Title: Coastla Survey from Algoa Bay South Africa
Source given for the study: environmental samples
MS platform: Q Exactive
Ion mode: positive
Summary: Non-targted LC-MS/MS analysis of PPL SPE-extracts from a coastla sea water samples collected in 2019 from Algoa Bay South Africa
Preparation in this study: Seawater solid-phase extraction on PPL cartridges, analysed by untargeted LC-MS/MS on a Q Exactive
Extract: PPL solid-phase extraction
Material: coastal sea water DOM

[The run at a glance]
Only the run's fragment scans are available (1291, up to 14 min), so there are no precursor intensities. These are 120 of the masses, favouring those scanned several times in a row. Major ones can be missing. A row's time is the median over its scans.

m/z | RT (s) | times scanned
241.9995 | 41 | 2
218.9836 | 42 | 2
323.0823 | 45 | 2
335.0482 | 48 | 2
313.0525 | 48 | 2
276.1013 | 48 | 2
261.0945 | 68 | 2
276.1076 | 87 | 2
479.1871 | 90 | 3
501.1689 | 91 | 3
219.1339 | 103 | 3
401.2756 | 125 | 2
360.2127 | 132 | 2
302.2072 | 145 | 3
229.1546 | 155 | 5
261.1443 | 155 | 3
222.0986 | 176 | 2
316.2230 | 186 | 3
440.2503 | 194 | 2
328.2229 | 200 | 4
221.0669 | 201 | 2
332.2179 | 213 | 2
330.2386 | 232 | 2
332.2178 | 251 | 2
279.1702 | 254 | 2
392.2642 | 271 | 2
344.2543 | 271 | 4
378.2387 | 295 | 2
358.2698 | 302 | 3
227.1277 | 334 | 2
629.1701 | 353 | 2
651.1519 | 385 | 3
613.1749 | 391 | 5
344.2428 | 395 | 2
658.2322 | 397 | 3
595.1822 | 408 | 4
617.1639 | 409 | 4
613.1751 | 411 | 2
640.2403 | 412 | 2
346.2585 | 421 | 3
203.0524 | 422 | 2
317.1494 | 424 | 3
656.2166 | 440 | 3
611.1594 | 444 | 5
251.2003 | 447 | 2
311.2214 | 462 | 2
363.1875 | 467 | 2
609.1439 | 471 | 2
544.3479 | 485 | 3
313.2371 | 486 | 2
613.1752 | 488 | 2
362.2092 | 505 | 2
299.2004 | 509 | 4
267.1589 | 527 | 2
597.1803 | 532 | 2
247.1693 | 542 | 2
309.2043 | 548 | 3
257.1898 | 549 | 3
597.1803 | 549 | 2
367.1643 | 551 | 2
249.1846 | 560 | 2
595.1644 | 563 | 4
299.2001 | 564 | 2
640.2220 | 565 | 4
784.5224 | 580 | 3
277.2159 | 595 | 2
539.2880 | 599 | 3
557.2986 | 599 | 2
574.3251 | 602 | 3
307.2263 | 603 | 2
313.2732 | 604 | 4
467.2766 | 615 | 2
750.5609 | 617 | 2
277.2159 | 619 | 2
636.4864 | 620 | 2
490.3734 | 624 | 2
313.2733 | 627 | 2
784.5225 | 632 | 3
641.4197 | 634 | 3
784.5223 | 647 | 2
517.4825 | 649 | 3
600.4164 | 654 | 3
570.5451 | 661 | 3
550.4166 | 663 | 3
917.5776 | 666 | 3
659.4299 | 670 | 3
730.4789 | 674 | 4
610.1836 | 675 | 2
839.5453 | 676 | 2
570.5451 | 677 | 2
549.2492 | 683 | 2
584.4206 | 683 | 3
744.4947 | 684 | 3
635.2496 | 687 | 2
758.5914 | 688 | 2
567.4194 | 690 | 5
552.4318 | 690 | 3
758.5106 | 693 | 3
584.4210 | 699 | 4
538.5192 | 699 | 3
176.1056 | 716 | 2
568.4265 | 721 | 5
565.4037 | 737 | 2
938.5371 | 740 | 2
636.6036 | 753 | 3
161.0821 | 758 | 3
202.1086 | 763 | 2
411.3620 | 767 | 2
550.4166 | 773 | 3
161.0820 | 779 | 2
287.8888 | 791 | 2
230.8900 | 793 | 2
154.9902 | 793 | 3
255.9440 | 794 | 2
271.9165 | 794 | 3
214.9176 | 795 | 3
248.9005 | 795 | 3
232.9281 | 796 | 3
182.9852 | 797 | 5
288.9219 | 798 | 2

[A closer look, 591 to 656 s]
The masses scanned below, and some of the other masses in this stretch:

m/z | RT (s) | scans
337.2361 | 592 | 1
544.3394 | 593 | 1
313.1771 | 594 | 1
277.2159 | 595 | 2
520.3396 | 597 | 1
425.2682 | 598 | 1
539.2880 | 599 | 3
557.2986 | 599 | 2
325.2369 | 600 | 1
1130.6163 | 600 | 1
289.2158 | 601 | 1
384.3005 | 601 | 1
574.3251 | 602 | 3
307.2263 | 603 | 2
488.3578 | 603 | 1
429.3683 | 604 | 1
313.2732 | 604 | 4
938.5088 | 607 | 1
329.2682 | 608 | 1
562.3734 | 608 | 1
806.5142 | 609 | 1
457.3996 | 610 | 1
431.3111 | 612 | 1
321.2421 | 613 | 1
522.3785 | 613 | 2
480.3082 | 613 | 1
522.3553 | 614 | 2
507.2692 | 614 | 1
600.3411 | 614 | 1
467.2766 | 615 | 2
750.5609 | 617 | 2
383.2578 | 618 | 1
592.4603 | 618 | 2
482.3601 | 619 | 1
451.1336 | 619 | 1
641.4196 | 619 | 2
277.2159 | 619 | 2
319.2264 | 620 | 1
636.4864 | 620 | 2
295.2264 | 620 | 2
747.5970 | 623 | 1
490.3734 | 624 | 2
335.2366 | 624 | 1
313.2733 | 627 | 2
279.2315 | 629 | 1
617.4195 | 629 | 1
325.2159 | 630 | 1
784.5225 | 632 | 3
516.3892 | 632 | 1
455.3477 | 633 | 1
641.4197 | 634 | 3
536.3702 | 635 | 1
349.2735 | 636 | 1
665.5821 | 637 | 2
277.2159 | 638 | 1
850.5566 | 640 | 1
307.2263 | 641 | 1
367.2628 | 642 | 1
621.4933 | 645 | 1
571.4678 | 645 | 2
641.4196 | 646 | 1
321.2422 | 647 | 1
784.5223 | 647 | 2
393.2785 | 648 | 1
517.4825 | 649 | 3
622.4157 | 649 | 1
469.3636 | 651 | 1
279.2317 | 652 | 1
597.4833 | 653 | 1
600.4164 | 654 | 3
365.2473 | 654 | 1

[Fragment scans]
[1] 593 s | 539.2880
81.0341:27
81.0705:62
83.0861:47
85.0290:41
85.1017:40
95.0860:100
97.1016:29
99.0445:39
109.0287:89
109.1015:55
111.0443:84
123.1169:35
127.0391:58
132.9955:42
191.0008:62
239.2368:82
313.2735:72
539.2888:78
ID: Composition C25H47O10S+; not identified further. Another ion of the same compound would help confirm this.
Peaks:
- 81.0341 = C5H5O+
- 81.0705 = C6H9+
- 83.0861 = C6H11+
- 85.0290 = C4H5O2+
- 85.1017 = C6H13+
- 95.0860 = C7H11+
- 97.1016 = C7H13+
- 99.0445 = C5H7O2+
- 109.0287 = C6H5O2+
- 109.1015 = C8H13+
- 111.0443 = C6H7O2+
- 123.1169 = C9H15+
- 127.0391 = C6H7O3+
- 132.9955 = C4H5O3S+
- 191.0008 = C6H7O5S+
- 239.2368 = C16H31O+
- 313.2735 = C19H37O3+
- 539.2888 = C25H47O10S+ (precursor)

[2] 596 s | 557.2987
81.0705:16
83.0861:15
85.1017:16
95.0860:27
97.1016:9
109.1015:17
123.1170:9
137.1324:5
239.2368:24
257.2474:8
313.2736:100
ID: Ion C25H49O11S+, likely [M+H]+ of C25H48O11S; structure open. Class: Glycerolipids.
Peaks:
- 81.0705 = C6H9+
- 83.0861 = C6H11+
- 85.1017 = C6H13+
- 95.0860 = C7H11+
- 97.1016 = C7H13+
- 109.1015 = C8H13+
- 123.1170 = C9H15+
- 137.1324 = C10H17+
- 239.2368 = C16H31O+
- 257.2474 = C16H33O2+
- 313.2736 = C19H37O3+

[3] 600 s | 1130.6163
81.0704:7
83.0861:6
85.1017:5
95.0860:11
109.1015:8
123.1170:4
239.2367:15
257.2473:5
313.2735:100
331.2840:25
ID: Comes out with scan 2, and the two masses fit one molecule, C25H48O11S, as [M+H]+ there and [2M+NH4]+ here. A weak lead: SQMG 16:0, C25H48O11S, [2M+NH4]+. Another ion of the same compound would help confirm this.
Peaks:
- 81.0704 = C6H9+
- 83.0861 = C6H11+
- 85.1017 = C6H13+
- 95.0860 = C7H11+
- 109.1015 = C8H13+
- 123.1170 = C9H15+
- 239.2367 = C16H31O+
- 257.2473 = C16H33O2+
- 313.2735 = C19H37O3+
- 331.2840 = C19H39O4+

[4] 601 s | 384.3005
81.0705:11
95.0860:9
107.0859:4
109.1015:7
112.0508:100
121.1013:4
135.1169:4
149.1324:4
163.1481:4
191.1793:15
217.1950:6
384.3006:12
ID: Ion C24H38N3O+, likely [M+H]+ of C24H37N3O; structure open.
Peaks:
- 81.0705 = C6H9+
- 95.0860 = C7H11+
- 107.0859 = C8H11+
- 109.1015 = C8H13+
- 112.0508 = C4H6N3O+
- 121.1013 = C9H13+
- 135.1169 = C10H15+
- 149.1324 = C11H17+
- 163.1481 = C12H19+
- 191.1793 = C14H23+
- 217.1950 = C16H25+
- 384.3006 = C24H38N3O+ (precursor)

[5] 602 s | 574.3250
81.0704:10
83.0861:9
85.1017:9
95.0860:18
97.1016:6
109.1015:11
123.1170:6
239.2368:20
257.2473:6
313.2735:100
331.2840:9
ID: Appears at about the same time as scan 3, and the two masses fit one molecule, C25H48O11S, as [2M+NH4]+ there and [M+NH4]+ here. A weak lead: SQMG 16:0, C25H48O11S, [M+NH4]+.
Peaks:
- 81.0704 = C6H9+
- 83.0861 = C6H11+
- 85.1017 = C6H13+
- 95.0860 = C7H11+
- 97.1016 = C7H13+
- 109.1015 = C8H13+
- 123.1170 = C9H15+
- 239.2368 = C16H31O+
- 257.2473 = C16H33O2+
- 313.2735 = C19H37O3+
- 331.2840 = C19H39O4+

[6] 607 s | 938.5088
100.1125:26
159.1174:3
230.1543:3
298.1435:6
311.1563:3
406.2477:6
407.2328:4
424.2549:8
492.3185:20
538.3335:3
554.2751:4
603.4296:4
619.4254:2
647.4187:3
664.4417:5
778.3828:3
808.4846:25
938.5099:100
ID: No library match. Formula: undetermined. Low-mass fragments fit 159.1174 C12H15+, 100.1125 C6H14N+.

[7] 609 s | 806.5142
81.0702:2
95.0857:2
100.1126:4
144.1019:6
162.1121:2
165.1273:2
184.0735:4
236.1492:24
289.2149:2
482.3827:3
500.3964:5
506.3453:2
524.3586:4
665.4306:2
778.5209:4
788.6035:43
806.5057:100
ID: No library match. Formula: undetermined. Low-mass fragments fit 144.1019 C7H14NO2+, 100.1126 C6H14N+, 81.0702 C6H9+.

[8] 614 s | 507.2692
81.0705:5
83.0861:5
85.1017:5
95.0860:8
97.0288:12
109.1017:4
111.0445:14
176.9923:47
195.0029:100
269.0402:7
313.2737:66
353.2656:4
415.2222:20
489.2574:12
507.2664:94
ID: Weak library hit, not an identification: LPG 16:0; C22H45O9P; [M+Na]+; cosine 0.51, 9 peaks. Formula candidates: C22H45NaO9P+, score 0.84. If right, neutral C22H45O9P, [M+Na]+. Assuming C22H45NaO9P+: peaks explained: 415.2222 C19H37NaO6P+, 353.2656 C19H38NaO4+, 313.2737 C19H37O3+, 269.0402 C6H15NaO8P+, 195.0029 C3H9NaO6P+, 176.9923 C3H7NaO5P+, 111.0445 C6H7O2+, 109.1017 C8H13+, 97.0288 C5H5O2+, 95.0860 C7H11+, 85.1017 C6H13+, 83.0861 C6H11+, 81.0705 C6H9+.

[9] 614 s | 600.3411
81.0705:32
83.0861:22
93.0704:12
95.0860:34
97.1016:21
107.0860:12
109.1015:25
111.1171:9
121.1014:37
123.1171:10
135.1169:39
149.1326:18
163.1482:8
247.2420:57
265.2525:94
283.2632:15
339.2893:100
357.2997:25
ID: A weak lead: SQMG 18:1, C27H50O11S, [M+NH4]+.
Peaks:
- 81.0705 = C6H9+
- 83.0861 = C6H11+
- 93.0704 = C7H9+
- 95.0860 = C7H11+
- 97.1016 = C7H13+
- 107.0860 = C8H11+
- 109.1015 = C8H13+
- 111.1171 = C8H15+
- 121.1014 = C9H13+
- 123.1171 = C9H15+
- 135.1169 = C10H15+
- 149.1326 = C11H17+
- 163.1482 = C12H19+
- 247.2420 = C18H31+
- 265.2525 = C18H33O+
- 283.2632 = C18H35O2+
- 339.2893 = C21H39O3+
- 357.2997 = C21H41O4+

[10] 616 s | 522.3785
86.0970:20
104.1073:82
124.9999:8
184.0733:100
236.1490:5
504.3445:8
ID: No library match. Formula: undetermined. Low-mass fragments fit 104.1073 C5H14NO+, 86.0970 C5H12N+. Commonly read as 104.1073 (choline), though other structures fit.

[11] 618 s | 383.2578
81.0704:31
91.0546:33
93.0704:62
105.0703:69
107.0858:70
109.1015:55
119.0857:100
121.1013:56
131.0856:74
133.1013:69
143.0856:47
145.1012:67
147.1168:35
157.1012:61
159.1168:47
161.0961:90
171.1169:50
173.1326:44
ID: Composition C25H35O3+; not identified further. A better scan would help confirm this.
Structure candidates for C25H34O3 [M+H]+, most likely first:
- 5,6-epoxy-3-hydroxy-5,6-dihydro-12'-apo-beta-caroten-12'-al, CC(C=O)=CC=CC=C(C)C=CC=C(C)C=CC12OC1(C)CC(O)CC2(C)C, p=22%
- CC(C=O)=CC=CC=C(C)C=CC=C(C)C=C=C1C(C)(C)CC(O)CC1(C)O, p=3%
- CC(C=CC=C(C)C=CC1=C(C)C(=O)C(O)CC1(C)C)=CC=CC=C(C)CO (in silico), p=3%
- something else, p=72%
Peaks:
- 81.0704 = C6H9+
- 91.0546 = C7H7+
- 93.0704 = C7H9+
- 105.0703 = C8H9+
- 107.0858 = C8H11+
- 109.1015 = C8H13+
- 119.0857 = C9H11+
- 121.1013 = C9H13+
- 131.0856 = C10H11+
- 133.1013 = C10H13+
- 143.0856 = C11H11+
- 145.1012 = C11H13+
- 147.1168 = C11H15+
- 157.1012 = C12H13+
- 159.1168 = C12H15+
- 161.0961 = C11H13O+
- 171.1169 = C13H15+
- 173.1326 = C13H17+

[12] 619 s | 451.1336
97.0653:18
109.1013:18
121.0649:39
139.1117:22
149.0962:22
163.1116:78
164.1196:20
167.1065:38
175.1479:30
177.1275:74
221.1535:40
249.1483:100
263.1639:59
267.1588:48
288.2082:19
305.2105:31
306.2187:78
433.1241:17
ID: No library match. Formula: undetermined. Mass differences fit H2O to 433.1241. Low-mass fragments fit 163.1116 C11H15O+, 149.0962 C10H13O+, 139.1117 C9H15O+, 121.0649 C8H9O+, 109.1013 C8H13+, 97.0653 C6H9O+.

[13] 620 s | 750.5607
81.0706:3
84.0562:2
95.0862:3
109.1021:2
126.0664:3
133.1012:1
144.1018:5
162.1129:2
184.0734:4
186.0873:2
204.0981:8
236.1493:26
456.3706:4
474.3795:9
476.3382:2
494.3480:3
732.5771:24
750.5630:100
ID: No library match. Formula: undetermined. Low-mass fragments fit 162.1129 C7H16NO3+, 144.1018 C7H14NO2+, 126.0664 C5H8N3O+, 95.0862 C7H11+, 84.0562 C3H6N3+.

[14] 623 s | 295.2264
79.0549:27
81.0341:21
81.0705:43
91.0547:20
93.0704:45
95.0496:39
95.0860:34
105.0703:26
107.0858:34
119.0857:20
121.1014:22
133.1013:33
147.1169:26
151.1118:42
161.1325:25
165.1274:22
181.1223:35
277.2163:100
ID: A weak lead: FA 18:3;O, C18H30O3, [M+H]+.
Peaks:
- 79.0549 = C6H7+
- 81.0341 = C5H5O+
- 81.0705 = C6H9+
- 91.0547 = C7H7+
- 93.0704 = C7H9+
- 95.0496 = C6H7O+
- 95.0860 = C7H11+
- 105.0703 = C8H9+
- 107.0858 = C8H11+
- 119.0857 = C9H11+
- 121.1014 = C9H13+
- 133.1013 = C10H13+
- 147.1169 = C11H15+
- 151.1118 = C10H15O+
- 161.1325 = C12H17+
- 165.1274 = C11H17O+
- 181.1223 = C11H17O2+
- 277.2163 = C18H29O2+ (loss of H2O)

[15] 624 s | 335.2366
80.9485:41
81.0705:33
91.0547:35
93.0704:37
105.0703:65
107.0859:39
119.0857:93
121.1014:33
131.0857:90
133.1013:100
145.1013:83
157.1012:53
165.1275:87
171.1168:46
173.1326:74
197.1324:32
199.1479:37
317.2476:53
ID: Tentative composition C24H31O+.
Peaks:
- 81.0705 = C6H9+
- 91.0547 = C7H7+
- 93.0704 = C7H9+
- 105.0703 = C8H9+
- 107.0859 = C8H11+
- 119.0857 = C9H11+
- 121.1014 = C9H13+
- 131.0857 = C10H11+
- 133.1013 = C10H13+
- 145.1013 = C11H13+
- 157.1012 = C12H13+
- 165.1275 = C11H17O+
- 171.1168 = C13H15+
- 173.1326 = C13H17+
- 197.1324 = C15H17+
- 199.1479 = C15H19+

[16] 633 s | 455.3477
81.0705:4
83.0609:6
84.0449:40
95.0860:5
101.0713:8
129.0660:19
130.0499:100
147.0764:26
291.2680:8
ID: Ion C25H47N2O5+, likely [M+H]+ of C25H46N2O5; structure open. Class: Carboxylic acids and derivatives.
Peaks:
- 81.0705 = C6H9+
- 83.0609 = C4H7N2+
- 84.0449 = C4H6NO+
- 95.0860 = C7H11+
- 101.0713 = C4H9N2O+
- 129.0660 = C5H9N2O2+
- 130.0499 = C5H8NO3+
- 147.0764 = C5H11N2O3+
- 291.2680 = C20H35O+

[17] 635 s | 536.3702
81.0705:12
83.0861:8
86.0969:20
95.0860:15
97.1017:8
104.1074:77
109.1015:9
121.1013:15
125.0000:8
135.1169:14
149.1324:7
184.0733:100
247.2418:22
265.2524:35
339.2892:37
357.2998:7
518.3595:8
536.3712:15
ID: lysophosphatidylcholine; LPC 19:1; C27H54NO7P; [M+H]+.
Peaks:
- 81.0705 = C6H9+
- 83.0861 = C6H11+
- 86.0969 = C5H12N+
- 95.0860 = C7H11+
- 97.1017 = C7H13+
- 104.1074 = C5H14NO+
- 109.1015 = C8H13+
- 121.1013 = C9H13+
- 125.0000 = C2H6O4P+
- 135.1169 = C10H15+
- 149.1324 = C11H17+
- 184.0733 = C5H15NO4P+
- 247.2418 = C18H31+
- 265.2524 = C18H33O+
- 339.2892 = C21H39O3+
- 357.2998 = C21H41O4+
- 536.3712 = C27H55NO7P+ (precursor)

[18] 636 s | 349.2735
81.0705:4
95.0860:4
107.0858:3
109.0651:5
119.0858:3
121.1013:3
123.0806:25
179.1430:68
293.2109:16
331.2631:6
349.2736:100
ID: Composition C22H37O3+; not identified further.
Peaks:
- 81.0705 = C6H9+
- 95.0860 = C7H11+
- 107.0858 = C8H11+
- 109.0651 = C7H9O+
- 119.0858 = C9H11+
- 121.1013 = C9H13+
- 123.0806 = C8H11O+
- 179.1430 = C12H19O+
- 293.2109 = C18H29O3+ (loss of C4H8)
- 331.2631 = C22H35O2+ (loss of H2O)
- 349.2736 = C22H37O3+ (precursor)

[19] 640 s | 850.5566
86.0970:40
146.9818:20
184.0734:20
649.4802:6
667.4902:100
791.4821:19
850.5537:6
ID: Tentative composition C45H82NNaO10P+.
Peaks:
- 86.0970 = C5H12N+
- 146.9818 = C2H5NaO4P+
- 791.4821 = C42H73NaO10P+ (loss of C3H9N)
- 850.5537 = C45H82NNaO10P+ (precursor)

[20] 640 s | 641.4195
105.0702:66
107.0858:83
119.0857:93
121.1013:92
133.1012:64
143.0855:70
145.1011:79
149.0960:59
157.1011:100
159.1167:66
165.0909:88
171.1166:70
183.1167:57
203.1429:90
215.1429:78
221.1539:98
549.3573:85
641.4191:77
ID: Ion C42H57O5+, likely [M+H]+ of C42H56O5; structure open.
Peaks:
- 105.0702 = C8H9+
- 107.0858 = C8H11+
- 119.0857 = C9H11+
- 121.1013 = C9H13+
- 133.1012 = C10H13+
- 143.0855 = C11H11+
- 145.1011 = C11H13+
- 149.0960 = C10H13O+
- 157.1011 = C12H13+
- 159.1167 = C12H15+
- 165.0909 = C10H13O2+
- 171.1166 = C13H15+
- 183.1167 = C14H15+
- 203.1429 = C14H19O+
- 215.1429 = C15H19O+
- 221.1539 = C14H21O2+
- 549.3573 = C35H49O5+ (loss of C7H8)
- 641.4191 = C42H57O5+ (precursor)

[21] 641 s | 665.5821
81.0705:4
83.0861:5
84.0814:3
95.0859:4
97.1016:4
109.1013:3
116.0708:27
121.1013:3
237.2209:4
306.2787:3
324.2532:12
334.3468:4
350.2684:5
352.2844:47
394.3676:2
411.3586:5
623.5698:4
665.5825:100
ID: Tentative composition C40H77N2O5+.
Structure candidates for C40H76N2O5 [M+H]+, most likely first:
- CCCCCCC=CCCCCCCCC(=O)OC(CCCCCCCCCC)CCCCCCCC(=O)NC(CCCN)C(=O)O, p=15%
- CCCCCCCCCCCCCC(CC(=O)NC(CCCN)C(=O)O)OC(=O)CCCCCCCCCC1CC1CCCCCC, p=8%
- CCCCCCCCCC=CCCCCCCCC(=O)OC(CCCCCCCC)CCCCCCC(=O)NC(CCCN)C(=O)O, p=6%
- something else, p=71%
Peaks:
- 81.0705 = C6H9+
- 83.0861 = C6H11+
- 84.0814 = C5H10N+
- 95.0859 = C7H11+
- 97.1016 = C7H13+
- 109.1013 = C8H13+
- 116.0708 = C5H10NO2+
- 121.1013 = C9H13+
- 237.2209 = C16H29O+
- 306.2787 = C20H36NO+
- 324.2532 = C19H34NO3+
- 334.3468 = C23H44N+
- 350.2684 = C21H36NO3+
- 352.2844 = C21H38NO3+
- 394.3676 = C25H48NO2+
- 411.3586 = C24H47N2O3+
- 665.5825 = C40H77N2O5+ (precursor)

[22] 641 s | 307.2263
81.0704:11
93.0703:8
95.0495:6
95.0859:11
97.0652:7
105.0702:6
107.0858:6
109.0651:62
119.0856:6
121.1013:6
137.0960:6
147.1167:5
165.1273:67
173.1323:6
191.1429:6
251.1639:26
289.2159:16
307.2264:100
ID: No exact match. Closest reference: FA 18:3;O ([M+H-H2O]+ 277.2162), shifted by +30.0106 (+CH2O). Ion formula C19H31O3+. The scaffold is a hypothesis.
Peaks:
- 81.0704 = C6H9+
- 93.0703 = C7H9+
- 95.0859 = C7H11+
- 105.0702 = C8H9+
- 107.0858 = C8H11+
- 109.0651 = C7H9O+
- 119.0856 = C9H11+
- 121.1013 = C9H13+
- 137.0960 = C9H13O+
- 147.1167 = C11H15+
- 165.1273 = C11H17O+
- 173.1323 = C13H17+
- 191.1429 = C13H19O+
- 251.1639 = C15H23O3+ (loss of C4H8)
- 289.2159 = C19H29O2+ (loss of H2O)
- 307.2264 = C19H31O3+ (precursor)

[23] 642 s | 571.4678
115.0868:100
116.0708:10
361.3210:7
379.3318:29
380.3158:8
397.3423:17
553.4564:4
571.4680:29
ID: Ion C32H63N2O6+, likely [M+H]+ of C32H62N2O6; structure open. Class: Carboxylic acids and derivatives.
Peaks:
- 115.0868 = C5H11N2O+
- 116.0708 = C5H10NO2+
- 379.3318 = C23H43N2O2+
- 380.3158 = C23H42NO3+
- 397.3423 = C23H45N2O3+
- 571.4680 = C32H63N2O6+ (precursor)

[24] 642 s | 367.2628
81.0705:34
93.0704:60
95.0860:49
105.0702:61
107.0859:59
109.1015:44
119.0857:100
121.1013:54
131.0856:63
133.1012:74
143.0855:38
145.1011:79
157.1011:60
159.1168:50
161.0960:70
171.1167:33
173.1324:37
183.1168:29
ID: Composition C25H35O2+; not identified further. Class: Prenol lipids.
Structure candidates, most likely first:
- CC(C=O)=CC=CC=C(C)C=CC=C(C)C=CC1C(C)=CC(O)CC1(C)C as [M+H]+, p=19%
- CC(C=O)=CC=CC=C(C)C=CC=C(C)C=CC1(O)C(C)(C)CCCC1(C)O as [M+H-H2O]+, p=8%
- something else, p=73%
Peaks:
- 81.0705 = C6H9+
- 93.0704 = C7H9+
- 95.0860 = C7H11+
- 105.0702 = C8H9+
- 107.0859 = C8H11+
- 109.1015 = C8H13+
- 119.0857 = C9H11+
- 121.1013 = C9H13+
- 131.0856 = C10H11+
- 133.1012 = C10H13+
- 143.0855 = C11H11+
- 145.1011 = C11H13+
- 157.1011 = C12H13+
- 159.1168 = C12H15+
- 161.0960 = C11H13O+
- 171.1167 = C13H15+
- 173.1324 = C13H17+
- 183.1168 = C14H15+

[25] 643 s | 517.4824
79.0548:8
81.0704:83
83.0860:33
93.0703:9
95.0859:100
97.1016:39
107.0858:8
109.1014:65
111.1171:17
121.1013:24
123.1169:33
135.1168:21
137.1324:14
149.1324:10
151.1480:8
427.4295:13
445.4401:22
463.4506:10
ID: Ion C31H65O5+, likely [M+H]+ of C31H64O5; structure open. Class: Fatty Acyls.
Peaks:
- 79.0548 = C6H7+
- 81.0704 = C6H9+
- 83.0860 = C6H11+
- 93.0703 = C7H9+
- 95.0859 = C7H11+
- 97.1016 = C7H13+
- 107.0858 = C8H11+
- 109.1014 = C8H13+
- 111.1171 = C8H15+
- 121.1013 = C9H13+
- 123.1169 = C9H15+
- 135.1168 = C10H15+
- 137.1324 = C10H17+
- 149.1324 = C11H17+
- 151.1480 = C11H19+
- 427.4295 = C31H55+
- 445.4401 = C31H57O+
- 463.4506 = C31H59O2+ (loss of 3 H2O)

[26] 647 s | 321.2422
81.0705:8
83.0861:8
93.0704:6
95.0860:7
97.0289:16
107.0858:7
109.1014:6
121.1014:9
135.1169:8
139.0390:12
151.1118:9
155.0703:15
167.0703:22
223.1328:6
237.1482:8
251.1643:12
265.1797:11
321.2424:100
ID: Composition C20H33O3+; not identified further.
Peaks:
- 81.0705 = C6H9+
- 83.0861 = C6H11+
- 93.0704 = C7H9+
- 95.0860 = C7H11+
- 97.0289 = C5H5O2+
- 107.0858 = C8H11+
- 109.1014 = C8H13+
- 121.1014 = C9H13+
- 135.1169 = C10H15+
- 139.0390 = C7H7O3+
- 151.1118 = C10H15O+
- 155.0703 = C8H11O3+
- 167.0703 = C9H11O3+
- 223.1328 = C13H19O3+ (loss of C7H14)
- 237.1482 = C14H21O3+ (loss of C6H12)
- 251.1643 = C15H23O3+ (loss of C5H10)
- 265.1797 = C16H25O3+ (loss of C4H8)
- 321.2424 = C20H33O3+ (precursor)

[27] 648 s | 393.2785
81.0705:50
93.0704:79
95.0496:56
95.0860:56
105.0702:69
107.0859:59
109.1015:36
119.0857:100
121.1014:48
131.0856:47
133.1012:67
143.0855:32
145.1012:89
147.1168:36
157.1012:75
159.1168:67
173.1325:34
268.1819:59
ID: Ion C27H37O2+, likely [M+H]+ of C27H36O2; structure open. Class: Prenol lipids.
Structure candidates for C27H36O2 [M+H]+, most likely first:
- 3-hydroxy-10'-apo-alpha-carotenal, CC(C=CC=O)=CC=CC=C(C)C=CC=C(C)C=CC1C(C)=CC(O)CC1(C)C, p=37%
- something else, p=63%
Peaks:
- 81.0705 = C6H9+
- 93.0704 = C7H9+
- 95.0496 = C6H7O+
- 95.0860 = C7H11+
- 105.0702 = C8H9+
- 107.0859 = C8H11+
- 109.1015 = C8H13+
- 119.0857 = C9H11+
- 121.1014 = C9H13+
- 131.0856 = C10H11+
- 133.1012 = C10H13+
- 143.0855 = C11H11+
- 145.1012 = C11H13+
- 147.1168 = C11H15+
- 157.1012 = C12H13+
- 159.1168 = C12H15+
- 173.1325 = C13H17+
- 268.1819 = C19H24O+•

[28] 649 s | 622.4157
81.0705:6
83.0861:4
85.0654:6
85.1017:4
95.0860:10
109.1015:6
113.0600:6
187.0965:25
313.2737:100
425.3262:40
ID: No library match. Formula candidates: C31H60NO11+, score 0.67. If right, neutral C31H56O11, [M+NH4]+. Assuming C31H60NO11+: assigned product ions: 425.3262 C25H45O5+, 313.2737 C19H37O3+, 187.0965 C9H15O4+, 113.0600 C6H9O2+, 109.1015 C8H13+, 95.0860 C7H11+, 85.1017 C6H13+, 85.0654 C5H9O+, 83.0861 C6H11+, 81.0705 C6H9+.

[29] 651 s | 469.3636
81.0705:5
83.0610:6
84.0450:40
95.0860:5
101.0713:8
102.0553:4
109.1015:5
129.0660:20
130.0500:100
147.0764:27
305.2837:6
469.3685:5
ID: Ion C26H49N2O5+, likely [M+H]+ of C26H48N2O5; structure open. Class: Carboxylic acids and derivatives.
Structure candidates for C26H48N2O5 [M+H]+, most likely first:
- CC(=O)CCCCCCCCCCCCCCCCCCC(=O)NC(CCC(N)=O)C(=O)O (in silico), p=17%
- something else, p=83%
Peaks:
- 81.0705 = C6H9+
- 83.0610 = C4H7N2+
- 84.0450 = C4H6NO+
- 95.0860 = C7H11+
- 101.0713 = C4H9N2O+
- 102.0553 = C4H8NO2+
- 109.1015 = C8H13+
- 129.0660 = C5H9N2O2+
- 130.0500 = C5H8NO3+
- 147.0764 = C5H11N2O3+
- 305.2837 = C21H37O+
- 469.3685 = C26H49N2O5+ (precursor)

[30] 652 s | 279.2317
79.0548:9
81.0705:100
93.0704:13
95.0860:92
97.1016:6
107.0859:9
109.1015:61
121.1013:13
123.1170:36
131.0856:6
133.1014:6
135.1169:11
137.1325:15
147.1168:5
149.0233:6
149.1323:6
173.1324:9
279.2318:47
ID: Lipid FA 18:3 (C18H30O2, [M+H]+), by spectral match.
Peaks:
- 79.0548 = C6H7+
- 81.0705 = C6H9+
- 93.0704 = C7H9+
- 95.0860 = C7H11+
- 97.1016 = C7H13+
- 107.0859 = C8H11+
- 109.1015 = C8H13+
- 121.1013 = C9H13+
- 123.1170 = C9H15+
- 131.0856 = C10H11+
- 133.1014 = C10H13+
- 135.1169 = C10H15+
- 137.1325 = C10H17+
- 147.1168 = C11H15+
- 149.1323 = C11H17+
- 279.2318 = C18H31O2+ (precursor)

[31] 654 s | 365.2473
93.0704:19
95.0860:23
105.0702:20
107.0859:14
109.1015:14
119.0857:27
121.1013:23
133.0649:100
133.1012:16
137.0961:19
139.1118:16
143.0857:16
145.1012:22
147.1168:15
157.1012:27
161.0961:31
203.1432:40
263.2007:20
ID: Ion C25H33O2+, likely [M+H]+ of C25H32O2; structure open. Class: Prenol lipids.
Structure candidates for C25H32O2 [M+H]+, most likely first:
- CC(C=O)=CC=CC=C(C)C=CC=C(C)C=CC1=C(C)C(=O)CCC1(C)C (in silico), p=9%
- CC(C=CC1=C(O)CCCC1(C)C)=CC=CC(C)=Cc1ccc(O)c(C)c1, p=4%
- something else, p=87%
Peaks:
- 93.0704 = C7H9+
- 95.0860 = C7H11+
- 105.0702 = C8H9+
- 107.0859 = C8H11+
- 109.1015 = C8H13+
- 119.0857 = C9H11+
- 121.1013 = C9H13+
- 133.0649 = C9H9O+
- 133.1012 = C10H13+
- 137.0961 = C9H13O+
- 139.1118 = C9H15O+
- 143.0857 = C11H11+
- 145.1012 = C11H13+
- 147.1168 = C11H15+
- 157.1012 = C12H13+
- 161.0961 = C11H13O+
- 203.1432 = C14H19O+
- 263.2007 = C17H27O2+

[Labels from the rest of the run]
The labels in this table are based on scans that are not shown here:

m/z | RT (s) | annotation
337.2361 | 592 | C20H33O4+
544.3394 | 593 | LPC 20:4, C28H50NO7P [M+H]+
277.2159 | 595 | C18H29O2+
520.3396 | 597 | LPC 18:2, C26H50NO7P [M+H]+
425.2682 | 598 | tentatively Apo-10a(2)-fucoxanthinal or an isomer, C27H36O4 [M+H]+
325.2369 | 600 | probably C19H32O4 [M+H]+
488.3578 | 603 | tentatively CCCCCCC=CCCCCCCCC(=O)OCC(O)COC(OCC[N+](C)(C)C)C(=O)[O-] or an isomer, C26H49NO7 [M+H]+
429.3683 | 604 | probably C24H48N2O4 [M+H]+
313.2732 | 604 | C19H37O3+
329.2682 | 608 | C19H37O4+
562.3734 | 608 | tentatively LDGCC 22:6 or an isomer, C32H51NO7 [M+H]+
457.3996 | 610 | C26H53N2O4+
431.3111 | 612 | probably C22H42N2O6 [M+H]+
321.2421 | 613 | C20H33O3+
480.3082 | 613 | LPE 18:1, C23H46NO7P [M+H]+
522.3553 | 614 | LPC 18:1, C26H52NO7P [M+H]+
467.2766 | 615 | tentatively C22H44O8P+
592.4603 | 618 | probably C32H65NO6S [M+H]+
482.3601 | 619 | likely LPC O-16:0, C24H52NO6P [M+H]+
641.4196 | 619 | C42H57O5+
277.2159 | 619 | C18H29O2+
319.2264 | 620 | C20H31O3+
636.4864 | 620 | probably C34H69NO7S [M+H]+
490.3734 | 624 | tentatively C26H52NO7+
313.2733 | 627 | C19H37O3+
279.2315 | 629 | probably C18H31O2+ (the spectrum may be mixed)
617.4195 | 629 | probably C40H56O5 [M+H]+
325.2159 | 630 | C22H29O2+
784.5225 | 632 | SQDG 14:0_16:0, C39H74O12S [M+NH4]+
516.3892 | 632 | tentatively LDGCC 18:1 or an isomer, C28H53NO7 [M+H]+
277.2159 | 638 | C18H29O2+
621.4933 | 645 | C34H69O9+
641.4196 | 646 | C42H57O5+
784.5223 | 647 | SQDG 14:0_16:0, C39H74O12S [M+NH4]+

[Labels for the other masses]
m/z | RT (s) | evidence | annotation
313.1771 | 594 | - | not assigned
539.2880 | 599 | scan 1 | probably C25H47O10S+
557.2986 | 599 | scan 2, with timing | probably [M+H]+ of the molecule that gives 574.3251 (tentatively SQMG 16:0)
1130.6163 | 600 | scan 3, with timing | probably [2M+NH4]+ of the molecule that gives 574.3251 (tentatively SQMG 16:0)
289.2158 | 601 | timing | probably [M+H-2H2O]+ of the molecule that gives 325.2369 (C19H32O4)
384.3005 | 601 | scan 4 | probably C24H37N3O [M+H]+
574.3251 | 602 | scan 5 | tentatively SQMG 16:0, C25H48O11S [M+NH4]+
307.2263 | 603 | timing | probably [M+H-H2O]+ of the molecule that gives 325.2369 (C19H32O4)
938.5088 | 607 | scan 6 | not assigned
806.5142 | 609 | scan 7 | not assigned
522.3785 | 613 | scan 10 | not assigned
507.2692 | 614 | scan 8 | not assigned
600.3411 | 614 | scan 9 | tentatively SQMG 18:1, C27H50O11S [M+NH4]+
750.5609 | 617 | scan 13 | not assigned
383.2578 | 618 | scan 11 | probably C25H35O3+
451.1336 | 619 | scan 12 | not assigned
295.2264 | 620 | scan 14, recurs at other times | tentatively FA 18:3;O, C18H30O3 [M+H]+ (perhaps background, or a peak's tail)
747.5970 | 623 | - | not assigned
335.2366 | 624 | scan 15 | tentatively C24H31O+
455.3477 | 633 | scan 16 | probably C25H46N2O5 [M+H]+
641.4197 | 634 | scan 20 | probably C42H56O5 [M+H]+
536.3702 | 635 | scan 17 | LPC 19:1, C27H54NO7P [M+H]+
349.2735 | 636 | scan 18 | C22H37O3+
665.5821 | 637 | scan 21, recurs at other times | tentatively C40H77N2O5+ (perhaps background, or a peak's tail)
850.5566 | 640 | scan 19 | tentatively C45H82NNaO10P+
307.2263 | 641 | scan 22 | C19H31O3+
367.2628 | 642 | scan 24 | C25H35O2+
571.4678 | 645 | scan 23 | probably C32H62N2O6 [M+H]+
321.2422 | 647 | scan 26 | C20H33O3+
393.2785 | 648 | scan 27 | probably C27H36O2 [M+H]+
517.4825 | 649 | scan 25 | probably C31H64O5 [M+H]+
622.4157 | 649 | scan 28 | not assigned
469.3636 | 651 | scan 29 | probably C26H48N2O5 [M+H]+
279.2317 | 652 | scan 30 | putatively FA 18:3, C18H30O2 [M+H]+
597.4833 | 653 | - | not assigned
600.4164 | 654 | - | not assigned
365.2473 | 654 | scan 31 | probably C25H32O2 [M+H]+

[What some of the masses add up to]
- At 600 s, 3 masses probably come from one molecule, C19H32O4: 325.2369 [M+H]+, 307.2263 [M+H-H2O]+ and 289.2158 [M+H-2H2O]+.
- At 602 s, 3 masses probably come from one molecule, tentatively SQMG 16:0 (C25H48O11S): 574.3251 [M+NH4]+, 557.2986 [M+H]+ and 1130.6163 [2M+NH4]+.